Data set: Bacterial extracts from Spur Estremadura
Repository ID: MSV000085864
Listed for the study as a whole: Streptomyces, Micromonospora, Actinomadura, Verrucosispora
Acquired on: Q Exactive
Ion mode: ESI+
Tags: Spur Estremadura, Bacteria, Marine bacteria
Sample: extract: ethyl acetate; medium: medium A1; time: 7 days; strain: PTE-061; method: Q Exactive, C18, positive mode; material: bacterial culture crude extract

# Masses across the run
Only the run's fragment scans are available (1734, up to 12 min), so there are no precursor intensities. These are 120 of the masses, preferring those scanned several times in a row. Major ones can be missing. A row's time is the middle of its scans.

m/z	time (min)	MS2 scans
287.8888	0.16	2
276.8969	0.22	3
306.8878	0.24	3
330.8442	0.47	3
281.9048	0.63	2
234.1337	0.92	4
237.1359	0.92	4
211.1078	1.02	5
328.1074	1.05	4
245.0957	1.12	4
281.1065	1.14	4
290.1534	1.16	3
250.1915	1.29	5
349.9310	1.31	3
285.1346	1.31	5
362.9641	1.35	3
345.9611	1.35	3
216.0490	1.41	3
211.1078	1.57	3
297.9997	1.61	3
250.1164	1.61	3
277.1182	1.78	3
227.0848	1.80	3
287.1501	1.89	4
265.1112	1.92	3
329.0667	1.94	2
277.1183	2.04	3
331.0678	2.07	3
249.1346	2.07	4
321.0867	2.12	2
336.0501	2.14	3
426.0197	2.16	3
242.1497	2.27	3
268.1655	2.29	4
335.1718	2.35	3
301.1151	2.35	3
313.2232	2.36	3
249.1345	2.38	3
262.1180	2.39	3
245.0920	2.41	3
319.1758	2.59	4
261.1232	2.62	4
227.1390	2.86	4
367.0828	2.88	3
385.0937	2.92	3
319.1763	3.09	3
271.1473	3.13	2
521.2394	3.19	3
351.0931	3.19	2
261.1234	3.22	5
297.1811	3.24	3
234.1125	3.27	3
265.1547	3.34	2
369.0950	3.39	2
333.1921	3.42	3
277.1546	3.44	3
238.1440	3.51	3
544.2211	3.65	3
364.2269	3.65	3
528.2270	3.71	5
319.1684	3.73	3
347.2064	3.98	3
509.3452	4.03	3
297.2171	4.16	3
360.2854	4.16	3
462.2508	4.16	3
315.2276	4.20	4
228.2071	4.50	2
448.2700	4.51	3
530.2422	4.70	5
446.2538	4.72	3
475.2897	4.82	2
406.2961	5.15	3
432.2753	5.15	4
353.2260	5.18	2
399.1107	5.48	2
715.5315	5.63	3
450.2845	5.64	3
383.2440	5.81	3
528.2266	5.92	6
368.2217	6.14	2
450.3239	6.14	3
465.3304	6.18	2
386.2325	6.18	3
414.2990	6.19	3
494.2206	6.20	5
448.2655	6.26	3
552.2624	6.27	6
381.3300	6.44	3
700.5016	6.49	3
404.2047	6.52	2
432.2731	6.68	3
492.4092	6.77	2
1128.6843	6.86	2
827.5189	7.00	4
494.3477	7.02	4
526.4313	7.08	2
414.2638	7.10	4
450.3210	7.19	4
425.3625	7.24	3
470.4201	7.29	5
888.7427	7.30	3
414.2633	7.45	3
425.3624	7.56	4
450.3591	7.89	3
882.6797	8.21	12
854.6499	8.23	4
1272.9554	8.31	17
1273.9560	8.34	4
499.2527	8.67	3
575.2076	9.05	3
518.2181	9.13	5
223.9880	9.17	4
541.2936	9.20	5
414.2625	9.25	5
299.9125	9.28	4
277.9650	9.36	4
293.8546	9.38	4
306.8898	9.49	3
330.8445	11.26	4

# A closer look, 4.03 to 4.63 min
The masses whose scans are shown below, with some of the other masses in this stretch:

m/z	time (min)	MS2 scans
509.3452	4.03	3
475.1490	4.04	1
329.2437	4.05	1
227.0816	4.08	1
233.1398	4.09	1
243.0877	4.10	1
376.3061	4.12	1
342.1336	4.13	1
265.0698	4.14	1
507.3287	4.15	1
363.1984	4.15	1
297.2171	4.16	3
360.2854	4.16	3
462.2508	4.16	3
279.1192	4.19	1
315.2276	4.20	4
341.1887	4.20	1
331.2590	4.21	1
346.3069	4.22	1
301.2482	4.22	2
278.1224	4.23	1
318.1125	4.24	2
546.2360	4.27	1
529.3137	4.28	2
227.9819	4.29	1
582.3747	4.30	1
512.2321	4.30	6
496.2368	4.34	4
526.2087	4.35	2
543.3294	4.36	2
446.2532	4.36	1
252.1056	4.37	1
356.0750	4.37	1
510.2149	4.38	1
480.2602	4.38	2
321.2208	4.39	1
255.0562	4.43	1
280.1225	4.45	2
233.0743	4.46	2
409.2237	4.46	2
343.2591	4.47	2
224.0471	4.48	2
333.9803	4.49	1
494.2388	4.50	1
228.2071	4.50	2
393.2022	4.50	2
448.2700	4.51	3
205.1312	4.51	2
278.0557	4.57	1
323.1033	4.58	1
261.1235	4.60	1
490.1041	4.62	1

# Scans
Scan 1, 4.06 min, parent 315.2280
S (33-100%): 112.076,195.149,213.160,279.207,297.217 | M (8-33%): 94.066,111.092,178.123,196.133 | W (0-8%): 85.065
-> Likely formula C16H30N2O4 ([M+H]+, ion C16H31N2O4+). Estimated probability 0.98.
Peak assignments: 297.217 C16H29N2O3+ (H2O lost) | 279.207 C16H27N2O2+ (2 H2O lost) | 213.160 C11H21N2O2+ (C5H10O2 lost) | 196.133 C11H18NO2+ (C5H13NO2 lost) | 195.149 C11H19N2O+ (C5H12O3 lost) | 112.076 C6H10NO+ | 111.092 C6H11N2+ | 94.066 C6H8N+ | 85.065 C5H9O+
Ranked candidates for C16H30N2O4 [M+H]+: CC(C)CC(=O)NCC1CCC(NC(=O)CC(C)C)C(O)O1, p=0.15 | other, p=0.85

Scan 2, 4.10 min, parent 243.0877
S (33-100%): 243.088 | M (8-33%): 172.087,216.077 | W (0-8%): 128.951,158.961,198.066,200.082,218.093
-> lumichrome, C12H10N4O2, [M+H]+, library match (level 2). SMILES Cc1cc2nc3nc(O)nc(O)c3nc2cc1C Isomers are not excluded. Compound class: Organoheterocyclic compounds > Pteridines and derivatives.
Peak assignments: 243.088 precursor | 216.077 C11H10N3O2+ (HCN lost) | 200.082 C11H10N3O+ (HNCO lost) | 198.066 C11H8N3O+ (CH3NO lost) | 172.087 C10H10N3+ (C2HNO2 lost)

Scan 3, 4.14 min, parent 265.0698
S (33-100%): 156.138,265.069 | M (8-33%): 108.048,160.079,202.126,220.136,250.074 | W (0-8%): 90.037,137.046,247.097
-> Elutes with scan 2, and the two masses fit one molecule, C12H10N4O2, as [M+H]+ there and [M+Na]+ here. The ion is then C12H10N4NaO2+.

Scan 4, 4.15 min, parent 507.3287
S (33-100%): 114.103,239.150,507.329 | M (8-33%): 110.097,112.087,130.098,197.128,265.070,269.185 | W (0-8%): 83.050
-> Best ion formula, uncertain: C25H43N6O5+. Estimated probability 0.66.
Peak assignments: 507.329 precursor | 269.185 C14H25N2O3+ | 265.070 C11H11N3O5+• | 239.150 C11H19N4O2+ | 197.128 C10H17N2O2+ | 130.098 C5H12N3O+ | 114.103 C5H12N3+ | 112.087 C5H10N3+ | 110.097 C7H12N+ | 83.050 C5H7O+
Ranked candidates for C25H42N6O5 [M+H]+: CC=C1CN(C(=O)C(CCCN=C(N)N)NC(=O)C=C(C)C)C(C(=O)NC(CC(C)C)C(=O)O)C1C, p=0.35 | other, p=0.65

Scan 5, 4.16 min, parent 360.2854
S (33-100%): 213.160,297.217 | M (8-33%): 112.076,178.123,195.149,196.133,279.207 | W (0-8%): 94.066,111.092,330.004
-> Best ion formula, uncertain: C18H38N3O4+. Estimated probability 0.81.
Peak assignments: 297.217 C16H29N2O3+ | 279.207 C16H27N2O2+ | 213.160 C11H21N2O2+ (C7H17NO2 lost) | 196.133 C11H18NO2+ | 195.149 C11H19N2O+ | 178.123 C11H16NO+ | 112.076 C6H10NO+ | 111.092 C6H11N2+ | 94.066 C6H8N+

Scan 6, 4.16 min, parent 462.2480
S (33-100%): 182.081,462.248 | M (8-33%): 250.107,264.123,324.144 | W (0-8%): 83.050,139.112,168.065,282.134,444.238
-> Formula C25H35NO7 ([M+H]+), rings plus double bonds: 9. No structure assigned.
Peak assignments: 462.248 precursor | 444.238 C25H34NO6+ (H2O lost) | 324.144 C16H22NO6+ (C9H14O lost) | 282.134 C14H20NO5+ (C11H16O2 lost) | 264.123 C14H18NO4+ (C11H18O3 lost) | 250.107 C13H16NO4+ | 182.081 C9H12NO3+ | 168.065 C8H10NO3+ | 139.112 C9H15O+ | 83.050 C5H7O+

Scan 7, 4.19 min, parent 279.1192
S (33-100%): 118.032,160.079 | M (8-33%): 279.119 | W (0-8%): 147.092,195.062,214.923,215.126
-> Likely formula C11H22N2O2S2 ([M+H]+, ion C11H23N2O2S2+). Estimated probability 0.88.
Peak assignments: 279.119 precursor | 195.062 C6H15N2OS2+ (C5H8O lost) | 160.079 C7H14NOS+ (C4H9NOS lost) | 147.092 C9H11N2+ | 118.032 C4H8NOS+ (C7H15NOS lost)
Ranked candidates for C11H22N2O2S2 [M+H]+: CC(=O)NCCSSCCNC(=O)CC(C)C (in silico), p=0.14 | CCCCC(=O)NCCSSCCNC(C)=O (in silico), p=0.07 | other, p=0.79

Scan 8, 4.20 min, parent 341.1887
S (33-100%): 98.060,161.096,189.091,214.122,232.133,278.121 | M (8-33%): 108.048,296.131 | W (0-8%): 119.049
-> Neutral losses: C2H7N to 296.131. Formula candidates: C17H29N2O3S+ 0.77. Top candidate: [M+H]+ of C17H28N2O3S. If C17H29N2O3S+: assigned ions: 296.131 C15H22NO3S+, 278.121 C15H20NO2S+, 232.133 C14H18NO2+, 214.122 C14H16NO+, 189.091 C12H13O2+, 161.096 C11H13O+, 119.049 C8H7O+, 108.048 C3H10NOS+, 98.060 C5H8NO+. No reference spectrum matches.

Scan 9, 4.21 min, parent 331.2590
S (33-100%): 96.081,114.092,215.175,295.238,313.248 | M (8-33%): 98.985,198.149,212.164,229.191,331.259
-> Likely formula C17H34N2O4 ([M+H]+, ion C17H35N2O4+). Estimated probability 0.96.
Peak assignments: 331.259 precursor | 313.248 C17H33N2O3+ (H2O lost) | 295.238 C17H31N2O2+ (2 H2O lost) | 229.191 C12H25N2O2+ (C5H10O2 lost) | 215.175 C11H23N2O2+ (C6H12O2 lost) | 212.164 C12H22NO2+ (C5H13NO2 lost) | 198.149 C11H20NO2+ (C6H15NO2 lost) | 114.092 C6H12NO+ | 96.081 C6H10N+

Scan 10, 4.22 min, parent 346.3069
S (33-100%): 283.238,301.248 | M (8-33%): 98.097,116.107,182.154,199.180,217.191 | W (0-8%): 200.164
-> Neutral losses: C2H7N to 301.248. Formula candidates: C18H40N3O3+ 0.71. Top candidate: [M+H]+ of C18H39N3O3. If C18H40N3O3+: assigned product ions: 301.248 C16H33N2O3+, 283.238 C16H31N2O2+, 217.191 C11H25N2O2+, 200.164 C11H22NO2+, 199.180 C11H23N2O+, 182.154 C11H20NO+, 116.107 C6H14NO+, 98.097 C6H12N+. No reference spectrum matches.

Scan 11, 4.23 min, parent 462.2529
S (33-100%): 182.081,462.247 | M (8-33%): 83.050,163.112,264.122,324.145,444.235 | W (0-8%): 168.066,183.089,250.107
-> Fragments with one fitting formula: 168.066 C8H10NO3+, 163.112 C11H15O+, 83.050 C5H7O+. No confident formula. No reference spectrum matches.

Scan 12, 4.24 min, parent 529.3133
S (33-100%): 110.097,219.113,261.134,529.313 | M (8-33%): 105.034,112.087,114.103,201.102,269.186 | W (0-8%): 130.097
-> Tentatively CC=C1CN(C(=O)C(CCCN=C(N)N)NC(=O)c2ccccc2)C(C(=O)NC(CC(C)C)C(=O)O)C1C or a related isomer (C27H40N6O5, [M+H]+). Estimated probability 0.52. Likely class: Carboxylic acids and derivatives.
Peak assignments: 529.313 precursor | 269.186 C14H25N2O3+ | 261.134 C13H17N4O2+ | 219.113 C12H15N2O2+ | 201.102 C12H13N2O+ | 130.097 C5H12N3O+ | 114.103 C5H12N3+ | 112.087 C5H10N3+ | 110.097 C7H12N+ | 105.034 C7H5O+
Ranked candidates for C27H40N6O5 [M+H]+: CC=C1CN(C(=O)C(CCCN=C(N)N)NC(=O)c2ccccc2)C(C(=O)NC(CC(C)C)C(=O)O)C1C, p=0.39 | other, p=0.61

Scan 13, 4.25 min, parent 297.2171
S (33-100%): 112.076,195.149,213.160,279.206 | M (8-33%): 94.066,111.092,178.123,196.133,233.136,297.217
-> Comes out with scan 1, and together they fit one molecule, C16H30N2O4, as [M+H]+ there and [M+H-H2O]+ here. That would make the ion C16H29N2O3+.
Peak assignments: 297.217 precursor | 279.206 C16H27N2O2+ (H2O lost) | 213.160 C11H21N2O2+ (C5H8O lost) | 196.133 C11H18NO2+ (C5H11NO lost) | 195.149 C11H19N2O+ (C5H10O2 lost) | 178.123 C11H16NO+ (C5H13NO2 lost) | 112.076 C6H10NO+ (C10H19NO2 lost) | 111.092 C6H11N2+ (C10H18O3 lost) | 94.066 C6H8N+

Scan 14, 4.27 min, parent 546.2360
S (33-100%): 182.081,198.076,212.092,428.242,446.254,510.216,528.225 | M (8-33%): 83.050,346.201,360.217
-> Neutral losses: H2O to 528.225, 2 H2O to 510.216. Fragments with one fitting formula: 83.050 C5H7O+. Formula candidates: C25H40NO10S+ 0.33. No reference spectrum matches.

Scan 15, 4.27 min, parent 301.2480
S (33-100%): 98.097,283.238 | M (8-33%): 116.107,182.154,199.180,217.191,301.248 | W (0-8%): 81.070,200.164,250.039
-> Ion formula C16H33N2O3+; adduct and structure open. Estimated probability 1.00.
Peak assignments: 301.248 precursor | 283.238 C16H31N2O2+ (H2O lost) | 217.191 C11H25N2O2+ (C5H8O lost) | 200.164 C11H22NO2+ (C5H11NO lost) | 199.180 C11H23N2O+ (C5H10O2 lost) | 182.154 C11H20NO+ (C5H13NO2 lost) | 116.107 C6H14NO+ (C10H19NO2 lost) | 98.097 C6H12N+ | 81.070 C6H9+

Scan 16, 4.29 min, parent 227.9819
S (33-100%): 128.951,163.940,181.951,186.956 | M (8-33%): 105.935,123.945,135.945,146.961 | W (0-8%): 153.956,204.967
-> Likely inorganic or metal-containing ion. Estimated probability 0.80.

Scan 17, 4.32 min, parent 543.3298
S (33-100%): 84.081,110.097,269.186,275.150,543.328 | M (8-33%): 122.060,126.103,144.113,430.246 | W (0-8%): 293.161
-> Tentatively CC=C1CN(C(=O)C(CCCCNC(=N)N)NC(=O)c2ccccc2)C(C(=O)NC(CC(C)C)C(=O)O)C1C or a related isomer (C28H42N6O5, [M+H]+). Estimated probability 0.60.
Peak assignments: 543.328 precursor | 430.246 C22H32N5O4+ (C6H11NO lost) | 293.161 C14H21N4O3+ | 275.150 C14H19N4O2+ | 269.186 C14H25N2O3+ | 144.113 C6H14N3O+ | 126.103 C6H12N3+ | 122.060 C7H8NO+ | 110.097 C7H12N+ | 84.081 C5H10N+

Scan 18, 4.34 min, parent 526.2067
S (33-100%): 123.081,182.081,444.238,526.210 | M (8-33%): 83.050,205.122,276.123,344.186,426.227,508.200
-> Fragments with one fitting formula: 123.081 C8H11O+, 83.050 C5H7O+. No confident formula. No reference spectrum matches.

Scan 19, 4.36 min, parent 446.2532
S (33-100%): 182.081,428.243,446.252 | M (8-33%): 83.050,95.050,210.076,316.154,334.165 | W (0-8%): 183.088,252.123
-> Ion formula C25H36NO6+; adduct and structure open. Estimated probability 0.98.
Peak assignments: 446.252 precursor | 428.243 C25H34NO5+ (H2O lost) | 334.165 C18H24NO5+ (C7H12O lost) | 316.154 C18H22NO4+ (C7H14O2 lost) | 252.123 C13H18NO4+ (C12H18O2 lost) | 210.076 C10H12NO4+ | 182.081 C9H12NO3+ | 95.050 C6H7O+ | 83.050 C5H7O+

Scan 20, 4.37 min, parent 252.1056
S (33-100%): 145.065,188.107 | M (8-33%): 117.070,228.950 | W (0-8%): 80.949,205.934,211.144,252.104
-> Ion C13H18NO2S+; neutral C13H17NO2S, RDBE 6; structure open.
Peak assignments: 252.104 precursor | 188.107 C12H14NO+ (CH4OS lost) | 145.065 C10H9O+ (C3H9NOS lost) | 117.070 C9H9+ (C4H9NO2S lost)

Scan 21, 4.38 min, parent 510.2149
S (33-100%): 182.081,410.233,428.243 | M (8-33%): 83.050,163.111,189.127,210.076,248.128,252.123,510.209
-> Formula candidates: C25H36NO8S+ 0.80. Top candidate: [M+H]+ of C25H35NO8S. If C25H36NO8S+: assigned ions: 428.243 C25H34NO5+, 410.233 C25H32NO4+, 252.123 C13H18NO4+, 248.128 C14H18NO3+, 210.076 C10H12NO4+, 189.127 C13H17O+, 182.081 C9H12NO3+, 163.111 C11H15O+, 83.050 C5H7O+. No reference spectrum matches.

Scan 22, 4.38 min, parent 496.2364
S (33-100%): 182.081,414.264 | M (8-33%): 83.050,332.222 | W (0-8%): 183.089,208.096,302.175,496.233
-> Likely formula C25H37NO7S ([M+H]+, ion C25H38NO7S+). Estimated probability 0.83. Likely class: Prenol lipids.
Peak assignments: 496.233 precursor | 414.264 C25H36NO4+ (H2O3S lost) | 332.222 C20H30NO3+ (C5H8O4S lost) | 302.175 C18H24NO3+ (C7H14O4S lost) | 208.096 C11H14NO3+ | 182.081 C9H12NO3+ | 83.050 C5H7O+

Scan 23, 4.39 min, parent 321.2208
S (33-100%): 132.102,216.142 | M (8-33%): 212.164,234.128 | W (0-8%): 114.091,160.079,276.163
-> Fragments with one fitting formula: 132.102 C6H14NO2+, 114.091 C6H12NO+. No confident formula. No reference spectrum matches.

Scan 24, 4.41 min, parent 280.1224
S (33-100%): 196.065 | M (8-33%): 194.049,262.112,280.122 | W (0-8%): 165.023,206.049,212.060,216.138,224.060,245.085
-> Best ion formula, uncertain: C12H18N5OS+. Estimated probability 0.67.
Peak assignments: 280.122 precursor | 262.112 C12H16N5S+ (H2O lost) | 245.085 C12H13N4S+ (H2O + NH3 lost) | 224.060 C8H10N5OS+ (C4H8 lost) | 212.060 C7H10N5OS+ (C5H8 lost) | 206.049 C8H8N5S+ (C4H10O lost) | 196.065 C7H10N5S+ (C5H8O lost) | 194.049 C7H8N5S+ (C5H10O lost) | 165.023 C6H5N4S+ (C6H13NO lost)
Ranked candidates for C12H17N5OS [M+H]+: CSc1nc(N(C)CC=C(C)CO)c2[nH]cnc2n1 (in silico), p=0.17 | other, p=0.83

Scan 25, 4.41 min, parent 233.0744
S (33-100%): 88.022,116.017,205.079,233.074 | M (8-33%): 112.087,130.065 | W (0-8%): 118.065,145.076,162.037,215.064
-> Likely formula C12H12N2OS ([M+H]+, ion C12H13N2OS+). Estimated probability 0.97.
Peak assignments: 233.074 precursor | 215.064 C12H11N2S+ (H2O lost) | 205.079 C11H13N2S+ (CO lost) | 162.037 C9H8NS+ (C3H5NO lost) | 145.076 C9H9N2+ (C3H4OS lost) | 130.065 C9H8N+ (C3H5NOS lost) | 118.065 C8H8N+ (C4H5NOS lost) | 116.017 C4H6NOS+ (C8H7N lost) | 88.022 C3H6NS+ (C9H7NO lost)
Ranked candidates for C12H12N2OS [M+H]+: O=C1NCCSC1c1c[nH]c2ccccc12 (in silico), p=0.08 | O=C1SCCNC1c1c[nH]c2ccccc12 (in silico), p=0.05 | O=CN1CCSC1c1c[nH]c2ccccc12 (in silico), p=0.04 | other, p=0.83

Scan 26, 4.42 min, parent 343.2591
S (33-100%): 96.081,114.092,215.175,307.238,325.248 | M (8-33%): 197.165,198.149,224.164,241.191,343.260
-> Likely formula C18H34N2O4 ([M+H]+, ion C18H35N2O4+). Estimated probability 0.97.
Peak assignments: 343.260 precursor | 325.248 C18H33N2O3+ (H2O lost) | 307.238 C18H31N2O2+ (2 H2O lost) | 241.191 C13H25N2O2+ (C5H10O2 lost) | 224.164 C13H22NO2+ (C5H13NO2 lost) | 215.175 C11H23N2O2+ (C7H12O2 lost) | 198.149 C11H20NO2+ (C7H15NO2 lost) | 197.165 C11H21N2O+ (C7H14O3 lost) | 114.092 C6H12NO+ | 96.081 C6H10N+

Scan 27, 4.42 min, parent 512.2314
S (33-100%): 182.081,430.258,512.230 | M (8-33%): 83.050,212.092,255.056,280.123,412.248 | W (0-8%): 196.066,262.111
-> Best ion formula, uncertain: C25H38NO8S+. This scan alone may not settle the call. Estimated probability 0.70.
Peak assignments: 512.230 precursor | 430.258 C25H36NO5+ (H2O3S lost) | 412.248 C25H34NO4+ | 262.111 C11H20NO4S+ | 255.056 C11H13NO4S+• | 212.092 C10H14NO4+ | 182.081 C9H12NO3+ | 83.050 C5H7O+

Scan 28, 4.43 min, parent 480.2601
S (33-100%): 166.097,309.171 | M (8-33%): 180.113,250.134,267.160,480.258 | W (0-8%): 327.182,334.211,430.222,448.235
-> Best ion formula, uncertain: C26H34N5O4+. Estimated probability 0.81.
Peak assignments: 480.258 precursor | 448.235 C25H30N5O3+ (CH4O lost) | 430.222 C25H28N5O2+ | 327.182 C18H23N4O2+ (C8H11NO2 lost) | 309.171 C18H21N4O+ (C8H13NO3 lost) | 250.134 C16H16N3+ | 180.113 C9H14N3O+ | 166.097 C8H12N3O+

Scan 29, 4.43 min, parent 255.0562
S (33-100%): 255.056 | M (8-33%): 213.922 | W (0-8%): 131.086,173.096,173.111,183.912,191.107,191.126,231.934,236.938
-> Comes out with scan 25, and the two masses fit one molecule, C12H12N2OS, as [M+H]+ there and [M+Na]+ here. The ion is then C12H12N2NaOS+.

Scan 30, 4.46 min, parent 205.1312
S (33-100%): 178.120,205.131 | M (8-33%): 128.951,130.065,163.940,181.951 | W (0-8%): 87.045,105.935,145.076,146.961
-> Likely inorganic or metal-containing ion. Estimated probability 0.80.

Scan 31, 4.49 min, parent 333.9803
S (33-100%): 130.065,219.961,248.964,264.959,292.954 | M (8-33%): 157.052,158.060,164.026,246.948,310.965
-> Best ion formula, uncertain: C13H11Cl3NO3+. Estimated probability 0.57.
Peak assignments: 292.954 C11H8Cl3O3+ (C2H3N lost) | 264.959 C10H8Cl3O2+ (C3H3NO lost) | 248.964 C10H8Cl3O+ (C3H3NO2 lost) | 246.948 C10H6Cl3O+ (C3H5NO2 lost) | 219.961 C9H7Cl3+• | 164.026 C9H7ClN+ (C4H4Cl2O3 lost) | 158.060 C10H8NO+ (C3H3Cl3O2 lost) | 157.052 C10H7NO+• | 130.065 C9H8N+

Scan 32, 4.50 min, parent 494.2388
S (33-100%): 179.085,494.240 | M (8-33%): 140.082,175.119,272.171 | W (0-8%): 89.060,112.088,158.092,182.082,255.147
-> Likely formula C26H31N5O5 ([M+H]+, ion C26H32N5O5+). Estimated probability 0.92.
Peak assignments: 494.240 precursor | 272.171 C11H22N5O3+ | 182.082 C9H12NO3+ | 179.085 C14H11+ | 175.119 C6H15N4O2+ | 158.092 C6H12N3O2+ | 140.082 C6H10N3O+ | 112.088 C5H10N3+
Ranked candidates for C26H31N5O5 [M+H]+: NC(N)=NCCCC(NC(=O)OCC1c2ccccc2-c2ccccc21)C(=O)N1CCCC1C(=O)O, p=0.19 | NC(N)=NCCCC(NC(=O)C1CCCN1C(=O)OCC1c2ccccc2-c2ccccc21)C(=O)O, p=0.19 | other, p=0.62

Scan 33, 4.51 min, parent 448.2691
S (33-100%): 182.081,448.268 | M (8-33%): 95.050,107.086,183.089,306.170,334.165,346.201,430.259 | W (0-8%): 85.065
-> Ion formula C25H38NO6+; adduct and structure open. Estimated probability 1.00.
Peak assignments: 448.268 precursor | 430.259 C25H36NO5+ (H2O lost) | 346.201 C20H28NO4+ (C5H10O2 lost) | 334.165 C18H24NO5+ (C7H14O lost) | 306.170 C17H24NO4+ (C8H14O2 lost) | 183.089 C9H13NO3+• | 182.081 C9H12NO3+ | 107.086 C8H11+ | 95.050 C6H7O+ | 85.065 C5H9O+

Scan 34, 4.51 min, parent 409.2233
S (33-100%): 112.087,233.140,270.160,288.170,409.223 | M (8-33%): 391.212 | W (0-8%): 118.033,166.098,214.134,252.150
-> Likely formula C23H28N4O3 ([M+H]+, ion C23H29N4O3+). Estimated probability 0.87.
Peak assignments: 409.223 precursor | 391.212 C23H27N4O2+ (H2O lost) | 288.170 C16H22N3O2+ (C7H7NO lost) | 270.160 C16H20N3O+ (C7H9NO2 lost) | 252.150 C16H18N3+ (C7H11NO3 lost) | 233.140 C12H17N4O+ (C11H12O2 lost) | 214.134 C13H16N3+ (C10H13NO3 lost) | 166.098 C8H12N3O+ | 112.087 C5H10N3+

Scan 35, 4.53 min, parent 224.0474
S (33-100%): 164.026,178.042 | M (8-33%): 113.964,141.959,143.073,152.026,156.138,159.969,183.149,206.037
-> Probably not a sample metabolite as such: iron adduct ion, FeC8H17O2Na+. Estimated probability 0.92.

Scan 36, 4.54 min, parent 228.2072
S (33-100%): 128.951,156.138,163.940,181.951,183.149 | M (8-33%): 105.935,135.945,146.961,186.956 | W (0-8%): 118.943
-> Likely inorganic or metal-containing ion. Estimated probability 0.80.

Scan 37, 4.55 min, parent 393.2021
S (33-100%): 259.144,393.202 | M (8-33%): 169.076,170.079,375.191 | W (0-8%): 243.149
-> Likely formula C20H28N2O6 ([M+H]+, ion C20H29N2O6+). Estimated probability 0.94.
Peak assignments: 393.202 precursor | 375.191 C20H27N2O5+ (H2O lost) | 259.144 C15H19N2O2+ (C5H10O4 lost) | 243.149 C15H19N2O+ (C5H10O5 lost) | 169.076 C11H9N2+
Ranked candidates for C20H28N2O6 [M+H]+: Hunanamycin A, Cc1cc2c3c(c1C)C(C)(C)CCn3c(=O)c(=O)n2CC(O)C(O)C(O)CO, p=0.49 | Cc1cc2nc(OCC(O)C(O)C(O)CO)c(=O)n3c2c(c1C)C(C)(C)CC3, p=0.17 | other, p=0.34

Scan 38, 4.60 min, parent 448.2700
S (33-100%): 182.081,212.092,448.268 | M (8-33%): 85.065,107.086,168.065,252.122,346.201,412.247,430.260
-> Ion formula C25H38NO6+; adduct and structure open. Estimated probability 1.00.
Peak assignments: 448.268 precursor | 430.260 C25H36NO5+ (H2O lost) | 346.201 C20H28NO4+ (C5H10O2 lost) | 252.122 C13H18NO4+ (C12H20O2 lost) | 212.092 C10H14NO4+ | 182.081 C9H12NO3+ | 168.065 C8H10NO3+ | 107.086 C8H11+ | 85.065 C5H9O+

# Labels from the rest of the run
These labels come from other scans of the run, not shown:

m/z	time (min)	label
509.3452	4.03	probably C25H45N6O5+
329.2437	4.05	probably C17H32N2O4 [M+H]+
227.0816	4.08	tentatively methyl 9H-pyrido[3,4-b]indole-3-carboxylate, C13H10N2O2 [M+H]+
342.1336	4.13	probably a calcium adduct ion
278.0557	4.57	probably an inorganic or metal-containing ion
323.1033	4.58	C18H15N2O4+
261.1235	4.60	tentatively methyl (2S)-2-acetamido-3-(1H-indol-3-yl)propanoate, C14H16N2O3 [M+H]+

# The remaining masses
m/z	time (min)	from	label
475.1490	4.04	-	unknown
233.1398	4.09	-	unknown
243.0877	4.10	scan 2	putatively lumichrome, C12H10N4O2 [M+H]+
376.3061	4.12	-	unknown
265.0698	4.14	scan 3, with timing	probably [M+Na]+ of the molecule that gives 243.0877 (putatively lumichrome)
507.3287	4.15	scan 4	tentatively C25H43N6O5+
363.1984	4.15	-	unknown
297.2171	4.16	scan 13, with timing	probably [M+H-H2O]+ of the molecule that gives 315.2276 (C16H30N2O4)
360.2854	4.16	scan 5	tentatively C18H38N3O4+
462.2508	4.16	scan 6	probably C25H35NO7 [M+H]+
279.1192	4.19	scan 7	probably C11H22N2O2S2 [M+H]+
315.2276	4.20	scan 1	probably C16H30N2O4 [M+H]+
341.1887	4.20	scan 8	unknown
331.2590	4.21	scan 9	probably C17H34N2O4 [M+H]+
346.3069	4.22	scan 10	unknown
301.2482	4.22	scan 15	C16H33N2O3+
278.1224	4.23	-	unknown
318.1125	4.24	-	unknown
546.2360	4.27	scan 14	unknown
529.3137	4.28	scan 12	tentatively CC=C1CN(C(=O)C(CCCN=C(N)N)NC(=O)c2ccccc2)C(C(=O)NC(CC(C)C)C(=O)O)C1C or an isomer, C27H40N6O5 [M+H]+
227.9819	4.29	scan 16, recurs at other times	probably an inorganic or metal-containing ion (perhaps background, or a peak's tail)
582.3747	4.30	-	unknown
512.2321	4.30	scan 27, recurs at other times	tentatively C25H38NO8S+ (perhaps background, or a peak's tail)
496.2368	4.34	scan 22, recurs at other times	probably C25H37NO7S [M+H]+ (perhaps background, or a peak's tail)
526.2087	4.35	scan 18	unknown
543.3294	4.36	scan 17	tentatively CC=C1CN(C(=O)C(CCCCNC(=N)N)NC(=O)c2ccccc2)C(C(=O)NC(CC(C)C)C(=O)O)C1C or an isomer, C28H42N6O5 [M+H]+
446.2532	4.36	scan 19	C25H36NO6+
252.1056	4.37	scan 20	C13H18NO2S+
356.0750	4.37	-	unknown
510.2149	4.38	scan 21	unknown
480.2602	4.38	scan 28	tentatively C26H34N5O4+
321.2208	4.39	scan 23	unknown
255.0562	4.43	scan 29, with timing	probably [M+Na]+ of the molecule that gives 233.0743 (C12H12N2OS)
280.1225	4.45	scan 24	tentatively C12H18N5OS+
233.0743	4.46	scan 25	probably C12H12N2OS [M+H]+
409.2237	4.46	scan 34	probably C23H28N4O3 [M+H]+
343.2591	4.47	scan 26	probably C18H34N2O4 [M+H]+
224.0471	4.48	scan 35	probably an iron adduct ion
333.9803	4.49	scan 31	tentatively C13H11Cl3NO3+
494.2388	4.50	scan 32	probably C26H31N5O5 [M+H]+
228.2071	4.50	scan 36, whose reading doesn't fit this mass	unknown
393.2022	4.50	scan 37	probably C20H28N2O6 [M+H]+
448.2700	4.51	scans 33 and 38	C25H38NO6+
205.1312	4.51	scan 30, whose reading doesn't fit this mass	unknown
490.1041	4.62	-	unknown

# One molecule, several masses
- At 4.10 min, 2 masses probably come from one molecule, putatively lumichrome (C12H10N4O2): 243.0877 [M+H]+ and 265.0698 [M+Na]+.
- At 4.20 min, 2 masses probably come from one molecule, C16H30N2O4: 315.2276 [M+H]+ and 297.2171 [M+H-H2O]+.
- At 4.46 min, 2 masses probably come from one molecule, C12H12N2OS: 233.0743 [M+H]+ and 255.0562 [M+Na]+.